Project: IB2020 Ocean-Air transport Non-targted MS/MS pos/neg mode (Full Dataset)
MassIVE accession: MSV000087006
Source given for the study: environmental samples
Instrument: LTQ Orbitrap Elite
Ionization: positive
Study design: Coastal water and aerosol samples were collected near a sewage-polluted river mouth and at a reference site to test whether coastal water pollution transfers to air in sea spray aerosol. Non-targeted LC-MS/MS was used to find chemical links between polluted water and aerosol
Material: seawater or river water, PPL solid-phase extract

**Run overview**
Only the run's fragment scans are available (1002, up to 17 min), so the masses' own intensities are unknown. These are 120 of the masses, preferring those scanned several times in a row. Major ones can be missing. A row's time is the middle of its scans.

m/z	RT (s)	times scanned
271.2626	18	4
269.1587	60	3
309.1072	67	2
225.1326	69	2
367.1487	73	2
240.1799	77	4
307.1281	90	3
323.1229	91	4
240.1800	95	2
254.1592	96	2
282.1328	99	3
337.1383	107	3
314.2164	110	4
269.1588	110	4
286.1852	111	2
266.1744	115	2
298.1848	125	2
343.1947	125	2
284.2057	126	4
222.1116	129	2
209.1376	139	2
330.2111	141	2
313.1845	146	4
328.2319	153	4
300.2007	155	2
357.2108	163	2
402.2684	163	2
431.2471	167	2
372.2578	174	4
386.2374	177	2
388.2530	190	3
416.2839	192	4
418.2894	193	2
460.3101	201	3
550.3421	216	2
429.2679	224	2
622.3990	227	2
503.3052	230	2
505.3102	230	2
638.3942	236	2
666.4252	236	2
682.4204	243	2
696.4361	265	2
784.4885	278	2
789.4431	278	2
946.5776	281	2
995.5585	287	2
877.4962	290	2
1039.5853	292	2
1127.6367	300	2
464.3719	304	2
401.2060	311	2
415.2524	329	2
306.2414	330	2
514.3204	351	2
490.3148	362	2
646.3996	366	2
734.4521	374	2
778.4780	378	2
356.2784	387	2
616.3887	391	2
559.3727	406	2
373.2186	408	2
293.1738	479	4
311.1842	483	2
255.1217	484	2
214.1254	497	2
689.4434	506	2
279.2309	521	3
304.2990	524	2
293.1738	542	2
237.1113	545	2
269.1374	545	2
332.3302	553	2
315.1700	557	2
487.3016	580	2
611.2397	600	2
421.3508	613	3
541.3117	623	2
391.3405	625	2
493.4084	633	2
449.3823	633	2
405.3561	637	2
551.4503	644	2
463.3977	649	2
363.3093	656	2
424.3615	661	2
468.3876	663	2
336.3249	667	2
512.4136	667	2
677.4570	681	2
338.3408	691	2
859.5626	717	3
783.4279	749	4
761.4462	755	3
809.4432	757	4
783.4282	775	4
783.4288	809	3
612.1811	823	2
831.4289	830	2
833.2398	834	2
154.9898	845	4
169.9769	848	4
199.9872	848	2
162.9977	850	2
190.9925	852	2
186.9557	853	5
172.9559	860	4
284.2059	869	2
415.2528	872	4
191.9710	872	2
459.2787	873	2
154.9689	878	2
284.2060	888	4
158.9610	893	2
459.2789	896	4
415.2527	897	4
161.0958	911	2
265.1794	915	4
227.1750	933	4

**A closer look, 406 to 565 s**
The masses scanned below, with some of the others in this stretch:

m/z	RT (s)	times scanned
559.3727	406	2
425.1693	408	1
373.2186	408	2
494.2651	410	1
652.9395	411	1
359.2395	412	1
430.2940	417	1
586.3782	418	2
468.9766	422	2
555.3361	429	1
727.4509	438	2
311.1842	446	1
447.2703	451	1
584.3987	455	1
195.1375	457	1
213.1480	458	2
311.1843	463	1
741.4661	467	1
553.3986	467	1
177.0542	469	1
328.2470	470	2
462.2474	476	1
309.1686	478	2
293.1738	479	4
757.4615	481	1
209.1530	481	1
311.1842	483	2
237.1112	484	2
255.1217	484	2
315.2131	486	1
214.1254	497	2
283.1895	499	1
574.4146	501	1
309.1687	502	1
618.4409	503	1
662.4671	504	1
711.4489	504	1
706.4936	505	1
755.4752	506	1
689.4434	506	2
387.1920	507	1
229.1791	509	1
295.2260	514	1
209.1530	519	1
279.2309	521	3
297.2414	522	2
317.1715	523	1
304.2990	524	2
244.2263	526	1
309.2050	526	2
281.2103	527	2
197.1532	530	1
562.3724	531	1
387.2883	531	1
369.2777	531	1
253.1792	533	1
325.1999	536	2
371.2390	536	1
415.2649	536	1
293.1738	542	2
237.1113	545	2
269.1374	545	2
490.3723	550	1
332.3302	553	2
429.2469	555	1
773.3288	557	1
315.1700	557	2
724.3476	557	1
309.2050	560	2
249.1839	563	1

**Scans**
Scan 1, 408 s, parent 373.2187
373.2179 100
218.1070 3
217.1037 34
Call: Ion C17H34NaO7+, likely [M+Na]+ of C17H34O7; structure open.
Peak assignments:
- m/z 217.1037 C8H18NaO5+
- m/z 373.2179 C17H34NaO7+ (precursor)

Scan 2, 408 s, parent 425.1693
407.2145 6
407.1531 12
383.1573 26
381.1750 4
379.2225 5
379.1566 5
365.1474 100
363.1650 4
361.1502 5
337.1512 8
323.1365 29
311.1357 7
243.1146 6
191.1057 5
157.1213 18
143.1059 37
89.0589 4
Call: Ion C23H25N2O6+, likely [M+H]+ of C23H24N2O6; structure open.
Peak assignments:
- m/z 143.1059 C8H15O2+
- m/z 157.1213 C9H17O2+
- m/z 191.1057 C12H15O2+
- m/z 243.1146 C19H15+
- m/z 323.1365 C19H19N2O3+
- m/z 337.1512 C20H21N2O3+
- m/z 365.1474 C21H21N2O4+
- m/z 383.1573 C21H23N2O5+

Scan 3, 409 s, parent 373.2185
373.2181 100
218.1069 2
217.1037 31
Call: Ion C17H34NaO7+, likely [M+Na]+ of C17H34O7; structure open.
Peak assignments:
- m/z 217.1037 C8H18NaO5+
- m/z 373.2181 C17H34NaO7+ (precursor)

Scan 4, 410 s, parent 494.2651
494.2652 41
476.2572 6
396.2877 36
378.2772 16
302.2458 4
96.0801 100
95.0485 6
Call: Losses from the precursor: H3PO4 to 396.2877. Low-mass fragments fit 96.0801 C6H10N+, 95.0485 C6H7O+. Candidate ion formulas, none certain: C27H41ClNO5+ 0.09.

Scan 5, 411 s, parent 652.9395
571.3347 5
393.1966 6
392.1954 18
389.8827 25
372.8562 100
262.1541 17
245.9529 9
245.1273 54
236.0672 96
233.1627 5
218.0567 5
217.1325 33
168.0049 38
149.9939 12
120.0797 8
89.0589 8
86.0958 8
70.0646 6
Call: Low-mass fragments fit 120.0797 C8H10N+, 89.0589 C4H9O2+, 86.0958 C5H12N+, 70.0646 C4H8N+.

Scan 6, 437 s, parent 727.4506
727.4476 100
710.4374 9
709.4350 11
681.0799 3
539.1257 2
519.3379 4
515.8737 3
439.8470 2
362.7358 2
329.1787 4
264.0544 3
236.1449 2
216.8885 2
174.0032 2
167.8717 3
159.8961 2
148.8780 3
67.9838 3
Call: Best ion formula, uncertain: C41H63N2O9+. This scan alone may not settle the call.

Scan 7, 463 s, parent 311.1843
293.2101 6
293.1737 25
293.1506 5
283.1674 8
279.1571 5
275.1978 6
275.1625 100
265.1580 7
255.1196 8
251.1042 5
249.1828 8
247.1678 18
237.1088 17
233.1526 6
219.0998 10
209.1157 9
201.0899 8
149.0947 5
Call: Ion C17H27O5+, likely [M+H]+ of C17H26O5; structure open.
Peak assignments:
- m/z 149.0947 C10H13O+
- m/z 209.1157 C12H17O3+
- m/z 233.1526 C15H21O2+
- m/z 247.1678 C16H23O2+
- m/z 249.1828 C16H25O2+
- m/z 275.1625 C17H23O3+
- m/z 279.1571 C16H23O4+
- m/z 293.1737 C17H25O4+

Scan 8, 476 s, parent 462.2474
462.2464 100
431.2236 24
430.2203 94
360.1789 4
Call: Best ion formula, uncertain: C25H36NO7+. This scan alone may not settle the call.
Peak assignments:
- m/z 360.1789 C20H26NO5+
- m/z 430.2203 C24H32NO6+
- m/z 462.2464 C25H36NO7+ (precursor)

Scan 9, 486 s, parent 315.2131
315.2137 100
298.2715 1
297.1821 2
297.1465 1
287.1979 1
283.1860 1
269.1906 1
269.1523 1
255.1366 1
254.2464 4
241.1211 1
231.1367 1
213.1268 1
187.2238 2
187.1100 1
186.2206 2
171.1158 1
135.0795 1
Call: Losses from the precursor: CH4O to 283.1860. Low-mass fragments fit 171.1158 C13H15+.

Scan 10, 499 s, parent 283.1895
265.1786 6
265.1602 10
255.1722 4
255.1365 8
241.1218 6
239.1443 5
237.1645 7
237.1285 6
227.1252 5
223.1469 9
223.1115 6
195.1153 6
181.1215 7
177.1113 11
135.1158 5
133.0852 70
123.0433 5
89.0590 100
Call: Ion formula C16H27O4+; adduct and structure open. This scan alone may not settle the call.
Peak assignments:
- m/z 123.0433 C7H7O2+
- m/z 135.1158 C10H15+
- m/z 181.1215 C11H17O2+
- m/z 195.1153 C15H15+
- m/z 227.1252 C12H19O4+
- m/z 265.1786 C16H25O3+

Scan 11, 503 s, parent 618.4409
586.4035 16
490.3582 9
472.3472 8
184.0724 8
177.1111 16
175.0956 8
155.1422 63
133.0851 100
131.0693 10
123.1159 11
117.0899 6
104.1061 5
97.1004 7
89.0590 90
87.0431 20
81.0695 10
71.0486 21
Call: Low-mass fragments fit 155.1422 C10H19O+, 133.0851 C6H13O3+, 131.0693 C6H11O3+, 123.1159 C9H15+, 117.0899 C6H13O2+, 104.1061 C5H14NO+, 97.1004 C7H13+, 89.0590 C4H9O2+, 87.0431 C4H7O2+, 81.0695 C6H9+, 71.0486 C4H7O+. Often a marker: 133.0851 (polyethylene glycol unit), 89.0590 (polyethylene glycol unit); isomers are possible.

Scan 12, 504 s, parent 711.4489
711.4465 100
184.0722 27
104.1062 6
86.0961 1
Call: Low-mass fragments fit 104.1062 C5H14NO+, 86.0961 C5H12N+. Often a marker: 104.1062 (choline); isomers are possible.

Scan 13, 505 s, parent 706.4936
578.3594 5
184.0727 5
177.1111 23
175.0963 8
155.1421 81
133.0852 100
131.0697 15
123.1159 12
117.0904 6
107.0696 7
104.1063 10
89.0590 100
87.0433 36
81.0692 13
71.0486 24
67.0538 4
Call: Ion C33H72NO14+, likely [M+NH4]+ of C33H68O14; structure open.
Chance of each structure for C33H68O14 [M+NH4]+:
- CCCCCCCOCCOCCOCCOCCOCCOCCOCCOCCOCCOCCOCCOCCOCCO (in silico), p=0.20
- none of these, p=0.80
Peak assignments:
- m/z 67.0538 C5H7+
- m/z 71.0486 C4H7O+
- m/z 81.0692 C6H9+
- m/z 87.0433 C4H7O2+
- m/z 89.0590 C4H9O2+
- m/z 107.0696 C4H11O3+
- m/z 117.0904 C6H13O2+
- m/z 123.1159 C9H15+
- m/z 131.0697 C6H11O3+
- m/z 133.0852 C6H13O3+
- m/z 155.1421 C10H19O+
- m/z 177.1111 C8H17O4+

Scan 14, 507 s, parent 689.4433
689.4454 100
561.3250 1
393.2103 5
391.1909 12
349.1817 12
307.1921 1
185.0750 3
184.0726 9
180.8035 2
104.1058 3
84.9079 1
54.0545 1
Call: Low-mass fragments fit 104.1058 C5H14NO+. Often a marker: 104.1058 (choline); isomers are possible. Candidate ion formulas, none certain: C35H62N4NaO8+ 0.08.

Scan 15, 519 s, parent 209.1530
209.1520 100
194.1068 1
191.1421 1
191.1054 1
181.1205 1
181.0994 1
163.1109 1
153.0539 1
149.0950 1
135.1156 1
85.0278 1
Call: Ion formula C13H21O2+; adduct and structure open.
Chance of each structure for C13H20O2 [M+H]+:
- C=CCC1(C(=O)OCC)CCC1C(=C)C, p=0.13
- 2-(3,5-dimethylcyclohex-3-en-1-yl)-4-ethenyl-1,3-dioxolane, C=CC1COC(C2CC(C)=CC(C)C2)O1, p=0.04
- 3,3-diethyl-1-hydroxy-4,5,6,7-tetrahydro-3aH-inden-2-one, CCC1(CC)C(=O)C(O)=C2CCCCC21, p=0.04
- none of these, p=0.79
Peak assignments:
- m/z 85.0278 C4H5O2+
- m/z 135.1156 C10H15+
- m/z 149.0950 C10H13O+
- m/z 163.1109 C11H15O+
- m/z 181.1205 C11H17O2+
- m/z 191.1421 C13H19O+
- m/z 209.1520 C13H21O2+ (precursor)

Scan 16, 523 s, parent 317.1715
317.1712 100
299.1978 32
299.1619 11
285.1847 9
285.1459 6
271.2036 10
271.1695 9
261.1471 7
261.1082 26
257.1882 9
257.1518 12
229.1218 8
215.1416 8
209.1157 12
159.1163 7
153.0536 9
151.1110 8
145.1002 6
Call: Best ion formula, uncertain: C17H26NaO4+.
Peak assignments:
- m/z 145.1002 C11H13+
- m/z 151.1110 C10H15O+
- m/z 153.0536 C8H9O3+
- m/z 159.1163 C12H15+
- m/z 209.1157 C12H17O3+
- m/z 215.1416 C15H19O+
- m/z 257.1518 C17H21O2+
- m/z 261.1082 C13H18NaO4+
- m/z 261.1471 C16H21O3+
- m/z 317.1712 C17H26NaO4+ (precursor)

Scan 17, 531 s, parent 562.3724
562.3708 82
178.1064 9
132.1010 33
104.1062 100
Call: [M+H]+ of C32H51NO7; a weak lead is LDGCC 22:6, CCC=CCC=CCC=CCC=CCC=CCC=CCCC(=O)OCC(O)COC(OCC[N+](C)(C)C)C(=O)[O-] or something close to it.
Peak assignments:
- m/z 104.1062 C5H14NO+
- m/z 132.1010 C6H14NO2+
- m/z 178.1064 C7H16NO4+
- m/z 562.3708 C32H52NO7+ (precursor)

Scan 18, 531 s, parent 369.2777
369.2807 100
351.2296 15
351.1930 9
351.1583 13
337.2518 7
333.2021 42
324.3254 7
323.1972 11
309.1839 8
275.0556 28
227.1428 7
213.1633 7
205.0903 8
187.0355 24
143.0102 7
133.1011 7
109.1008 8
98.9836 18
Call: Low-mass fragments fit 109.1008 C8H13+.

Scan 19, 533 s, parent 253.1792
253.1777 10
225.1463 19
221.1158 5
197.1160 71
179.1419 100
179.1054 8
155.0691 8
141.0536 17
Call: Ion C15H25O3+, likely [M+H]+ of C15H24O3; structure open.
Peak assignments:
- m/z 141.0536 C7H9O3+
- m/z 155.0691 C8H11O3+
- m/z 179.1054 C11H15O2+
- m/z 179.1419 C12H19O+
- m/z 197.1160 C11H17O3+
- m/z 225.1463 C13H21O3+
- m/z 253.1777 C15H25O3+ (precursor)

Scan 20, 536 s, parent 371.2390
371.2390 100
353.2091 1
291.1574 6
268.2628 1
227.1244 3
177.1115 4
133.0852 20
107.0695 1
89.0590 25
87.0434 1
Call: Best ion formula, uncertain: C18H36NaO6+.
Chance of each structure for C18H36O6 [M+Na]+:
- Lauryl glucoside, CCCCCCCCCCCCOC1OC(CO)C(O)C(O)C1O, p=0.17
- none of these, p=0.83
Peak assignments:
- m/z 87.0434 C4H7O2+
- m/z 89.0590 C4H9O2+
- m/z 107.0695 C4H11O3+
- m/z 133.0852 C6H13O3+
- m/z 177.1115 C8H17O4+
- m/z 227.1244 C10H20NaO4+
- m/z 371.2390 C18H36NaO6+ (precursor)

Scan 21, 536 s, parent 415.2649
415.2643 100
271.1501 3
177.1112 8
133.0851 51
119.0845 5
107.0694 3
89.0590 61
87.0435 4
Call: Low-mass fragments fit 133.0851 C6H13O3+, 119.0845 C9H11+, 107.0694 C4H11O3+, 89.0590 C4H9O2+, 87.0435 C4H7O2+. Often a marker: 133.0851 (polyethylene glycol unit), 89.0590 (polyethylene glycol unit); isomers are possible. Candidate ion formulas, none certain: C20H40NaO7+ 0.27.

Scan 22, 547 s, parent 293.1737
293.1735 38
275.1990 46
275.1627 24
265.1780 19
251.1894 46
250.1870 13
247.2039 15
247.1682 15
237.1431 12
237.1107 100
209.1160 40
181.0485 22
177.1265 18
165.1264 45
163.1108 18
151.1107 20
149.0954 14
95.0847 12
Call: Ion C17H25O4+, likely [M+H]+ of C17H24O4; structure open.
Peak assignments:
- m/z 95.0847 C7H11+
- m/z 149.0954 C10H13O+
- m/z 151.1107 C10H15O+
- m/z 163.1108 C11H15O+
- m/z 165.1264 C11H17O+
- m/z 177.1265 C12H17O+
- m/z 181.0485 C9H9O4+
- m/z 209.1160 C12H17O3+
- m/z 237.1107 C13H17O4+
- m/z 247.1682 C16H23O2+
- m/z 265.1780 C16H25O3+
- m/z 275.1627 C17H23O3+
- m/z 293.1735 C17H25O4+ (precursor)

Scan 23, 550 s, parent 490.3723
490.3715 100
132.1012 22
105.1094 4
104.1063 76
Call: [M+H]+ of C26H51NO7; probably LDGCC 16:0, CCCCCCCCCCCCCCCC(=O)OCC(O)COC(OCC[N+](C)(C)C)C(=O)[O-] or a near isomer.
Peak assignments:
- m/z 104.1063 C5H14NO+
- m/z 132.1012 C6H14NO2+
- m/z 490.3715 C26H52NO7+ (precursor)

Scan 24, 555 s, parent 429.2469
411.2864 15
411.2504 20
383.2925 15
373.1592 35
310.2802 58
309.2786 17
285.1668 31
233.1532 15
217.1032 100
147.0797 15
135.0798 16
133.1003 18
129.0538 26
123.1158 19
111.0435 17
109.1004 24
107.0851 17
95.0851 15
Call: Best ion formula, uncertain: C22H37O8+.

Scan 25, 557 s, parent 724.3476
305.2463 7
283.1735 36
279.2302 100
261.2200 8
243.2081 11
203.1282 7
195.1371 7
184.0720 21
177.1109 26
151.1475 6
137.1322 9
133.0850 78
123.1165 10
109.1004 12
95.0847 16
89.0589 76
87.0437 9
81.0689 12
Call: Low-mass fragments fit 151.1475 C11H19+, 133.0850 C6H13O3+, 123.1165 C9H15+, 109.1004 C8H13+, 95.0847 C7H11+, 89.0589 C4H9O2+, 87.0437 C4H7O2+, 81.0689 C6H9+. Often a marker: 133.0850 (polyethylene glycol unit), 89.0589 (polyethylene glycol unit); isomers are possible.

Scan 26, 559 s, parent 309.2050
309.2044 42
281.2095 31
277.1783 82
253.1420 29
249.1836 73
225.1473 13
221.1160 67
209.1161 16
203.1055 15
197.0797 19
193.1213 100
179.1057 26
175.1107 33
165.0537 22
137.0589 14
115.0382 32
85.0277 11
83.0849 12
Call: Ion C18H29O4+, likely [M+H]+ of C18H28O4; structure open.
Peak assignments:
- m/z 83.0849 C6H11+
- m/z 85.0277 C4H5O2+
- m/z 115.0382 C5H7O3+
- m/z 137.0589 C8H9O2+
- m/z 165.0537 C9H9O3+
- m/z 175.1107 C12H15O+
- m/z 179.1057 C11H15O2+
- m/z 193.1213 C12H17O2+
- m/z 197.0797 C10H13O4+
- m/z 209.1161 C12H17O3+
- m/z 221.1160 C13H17O3+
- m/z 225.1473 C13H21O3+
- m/z 249.1836 C16H25O2+
- m/z 253.1420 C14H21O4+
- m/z 277.1783 C17H25O3+
- m/z 281.2095 C17H29O3+
- m/z 309.2044 C18H29O4+ (precursor)

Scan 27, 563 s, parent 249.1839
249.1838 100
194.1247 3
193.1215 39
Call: Likely 3',5'-Bis(tert-butyl)-4'-hydroxyacetophenone, CC(=O)c1cc(C(C)(C)C)c(O)c(C(C)(C)C)c1 (C16H24O2, [M+H]+).
Chance of each structure for C16H24O2 [M+H]+:
- 3',5'-Bis(tert-butyl)-4'-hydroxyacetophenone, CC(=O)c1cc(C(C)(C)C)c(O)c(C(C)(C)C)c1, p=0.86
- 1-(3,5-dibutyl-4-hydroxyphenyl)ethanone, CCCCc1cc(C(C)=O)cc(CCCC)c1O, p=0.04
- none of these, p=0.10
Peak assignments:
- m/z 193.1215 C12H17O2+
- m/z 249.1838 C16H25O2+ (precursor)

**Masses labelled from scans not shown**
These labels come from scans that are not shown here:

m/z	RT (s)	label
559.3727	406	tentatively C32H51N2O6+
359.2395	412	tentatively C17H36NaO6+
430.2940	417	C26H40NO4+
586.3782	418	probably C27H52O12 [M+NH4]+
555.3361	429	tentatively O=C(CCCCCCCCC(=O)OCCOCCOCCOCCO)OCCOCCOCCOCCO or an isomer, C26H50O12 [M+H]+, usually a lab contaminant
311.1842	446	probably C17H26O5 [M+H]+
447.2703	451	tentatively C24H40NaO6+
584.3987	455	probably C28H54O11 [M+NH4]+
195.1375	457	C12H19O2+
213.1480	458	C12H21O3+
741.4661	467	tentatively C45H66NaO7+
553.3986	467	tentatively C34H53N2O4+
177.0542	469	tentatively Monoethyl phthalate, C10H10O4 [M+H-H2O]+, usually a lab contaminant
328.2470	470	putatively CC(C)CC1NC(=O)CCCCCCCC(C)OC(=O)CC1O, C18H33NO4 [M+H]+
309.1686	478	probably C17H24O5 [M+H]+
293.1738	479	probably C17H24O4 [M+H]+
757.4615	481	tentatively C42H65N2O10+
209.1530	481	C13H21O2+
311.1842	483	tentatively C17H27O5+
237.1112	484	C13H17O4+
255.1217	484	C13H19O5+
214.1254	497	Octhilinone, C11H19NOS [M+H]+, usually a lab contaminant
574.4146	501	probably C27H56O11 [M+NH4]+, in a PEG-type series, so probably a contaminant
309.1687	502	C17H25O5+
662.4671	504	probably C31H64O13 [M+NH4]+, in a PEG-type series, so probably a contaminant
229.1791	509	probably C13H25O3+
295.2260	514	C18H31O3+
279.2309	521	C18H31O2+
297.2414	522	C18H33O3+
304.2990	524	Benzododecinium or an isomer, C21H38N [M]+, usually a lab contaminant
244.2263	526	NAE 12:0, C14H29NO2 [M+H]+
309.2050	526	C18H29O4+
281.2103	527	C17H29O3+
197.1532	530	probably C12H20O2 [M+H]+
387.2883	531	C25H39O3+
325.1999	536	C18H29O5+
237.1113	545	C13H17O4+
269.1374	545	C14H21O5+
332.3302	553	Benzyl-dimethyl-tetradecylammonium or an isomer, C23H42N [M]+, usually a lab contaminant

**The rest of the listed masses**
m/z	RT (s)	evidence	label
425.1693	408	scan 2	probably C23H24N2O6 [M+H]+
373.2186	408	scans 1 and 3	probably C17H34O7 [M+Na]+
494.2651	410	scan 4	unknown
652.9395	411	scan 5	unknown
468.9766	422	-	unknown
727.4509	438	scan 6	tentatively C41H63N2O9+
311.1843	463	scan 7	probably C17H26O5 [M+H]+
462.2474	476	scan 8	tentatively C25H36NO7+
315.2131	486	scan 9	unknown
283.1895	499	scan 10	probably C16H27O4+
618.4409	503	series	likely a PEG-type polymer or detergent, one of a series with steps of C2H4O
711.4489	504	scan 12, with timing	probably [M+Na]+ of the molecule that gives 706.4936 (C33H68O14), in a PEG-type series, so probably a contaminant
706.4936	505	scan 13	probably C33H68O14 [M+NH4]+, in a PEG-type series, so probably a contaminant
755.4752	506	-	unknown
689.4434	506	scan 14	unknown
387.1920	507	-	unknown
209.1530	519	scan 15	C13H21O2+
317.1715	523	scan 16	tentatively C17H26NaO4+
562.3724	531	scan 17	tentatively LDGCC 22:6 or an isomer, C32H51NO7 [M+H]+
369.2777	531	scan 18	unknown
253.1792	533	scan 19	probably C15H24O3 [M+H]+
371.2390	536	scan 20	tentatively C18H36NaO6+
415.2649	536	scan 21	unknown
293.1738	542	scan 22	probably C17H24O4 [M+H]+
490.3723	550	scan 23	likely LDGCC 16:0 or an isomer, C26H51NO7 [M+H]+
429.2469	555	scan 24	tentatively C22H37O8+
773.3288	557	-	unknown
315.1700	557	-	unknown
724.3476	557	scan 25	unknown
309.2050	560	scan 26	probably C18H28O4 [M+H]+
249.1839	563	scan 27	likely 3',5'-Bis(tert-butyl)-4'-hydroxyacetophenone, C16H24O2 [M+H]+, usually a lab contaminant

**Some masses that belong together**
- At 505 s, 2 masses probably come from one molecule, C33H68O14, in a PEG-type series, so probably a contaminant: 706.4936 [M+NH4]+ and 711.4489 [M+Na]+.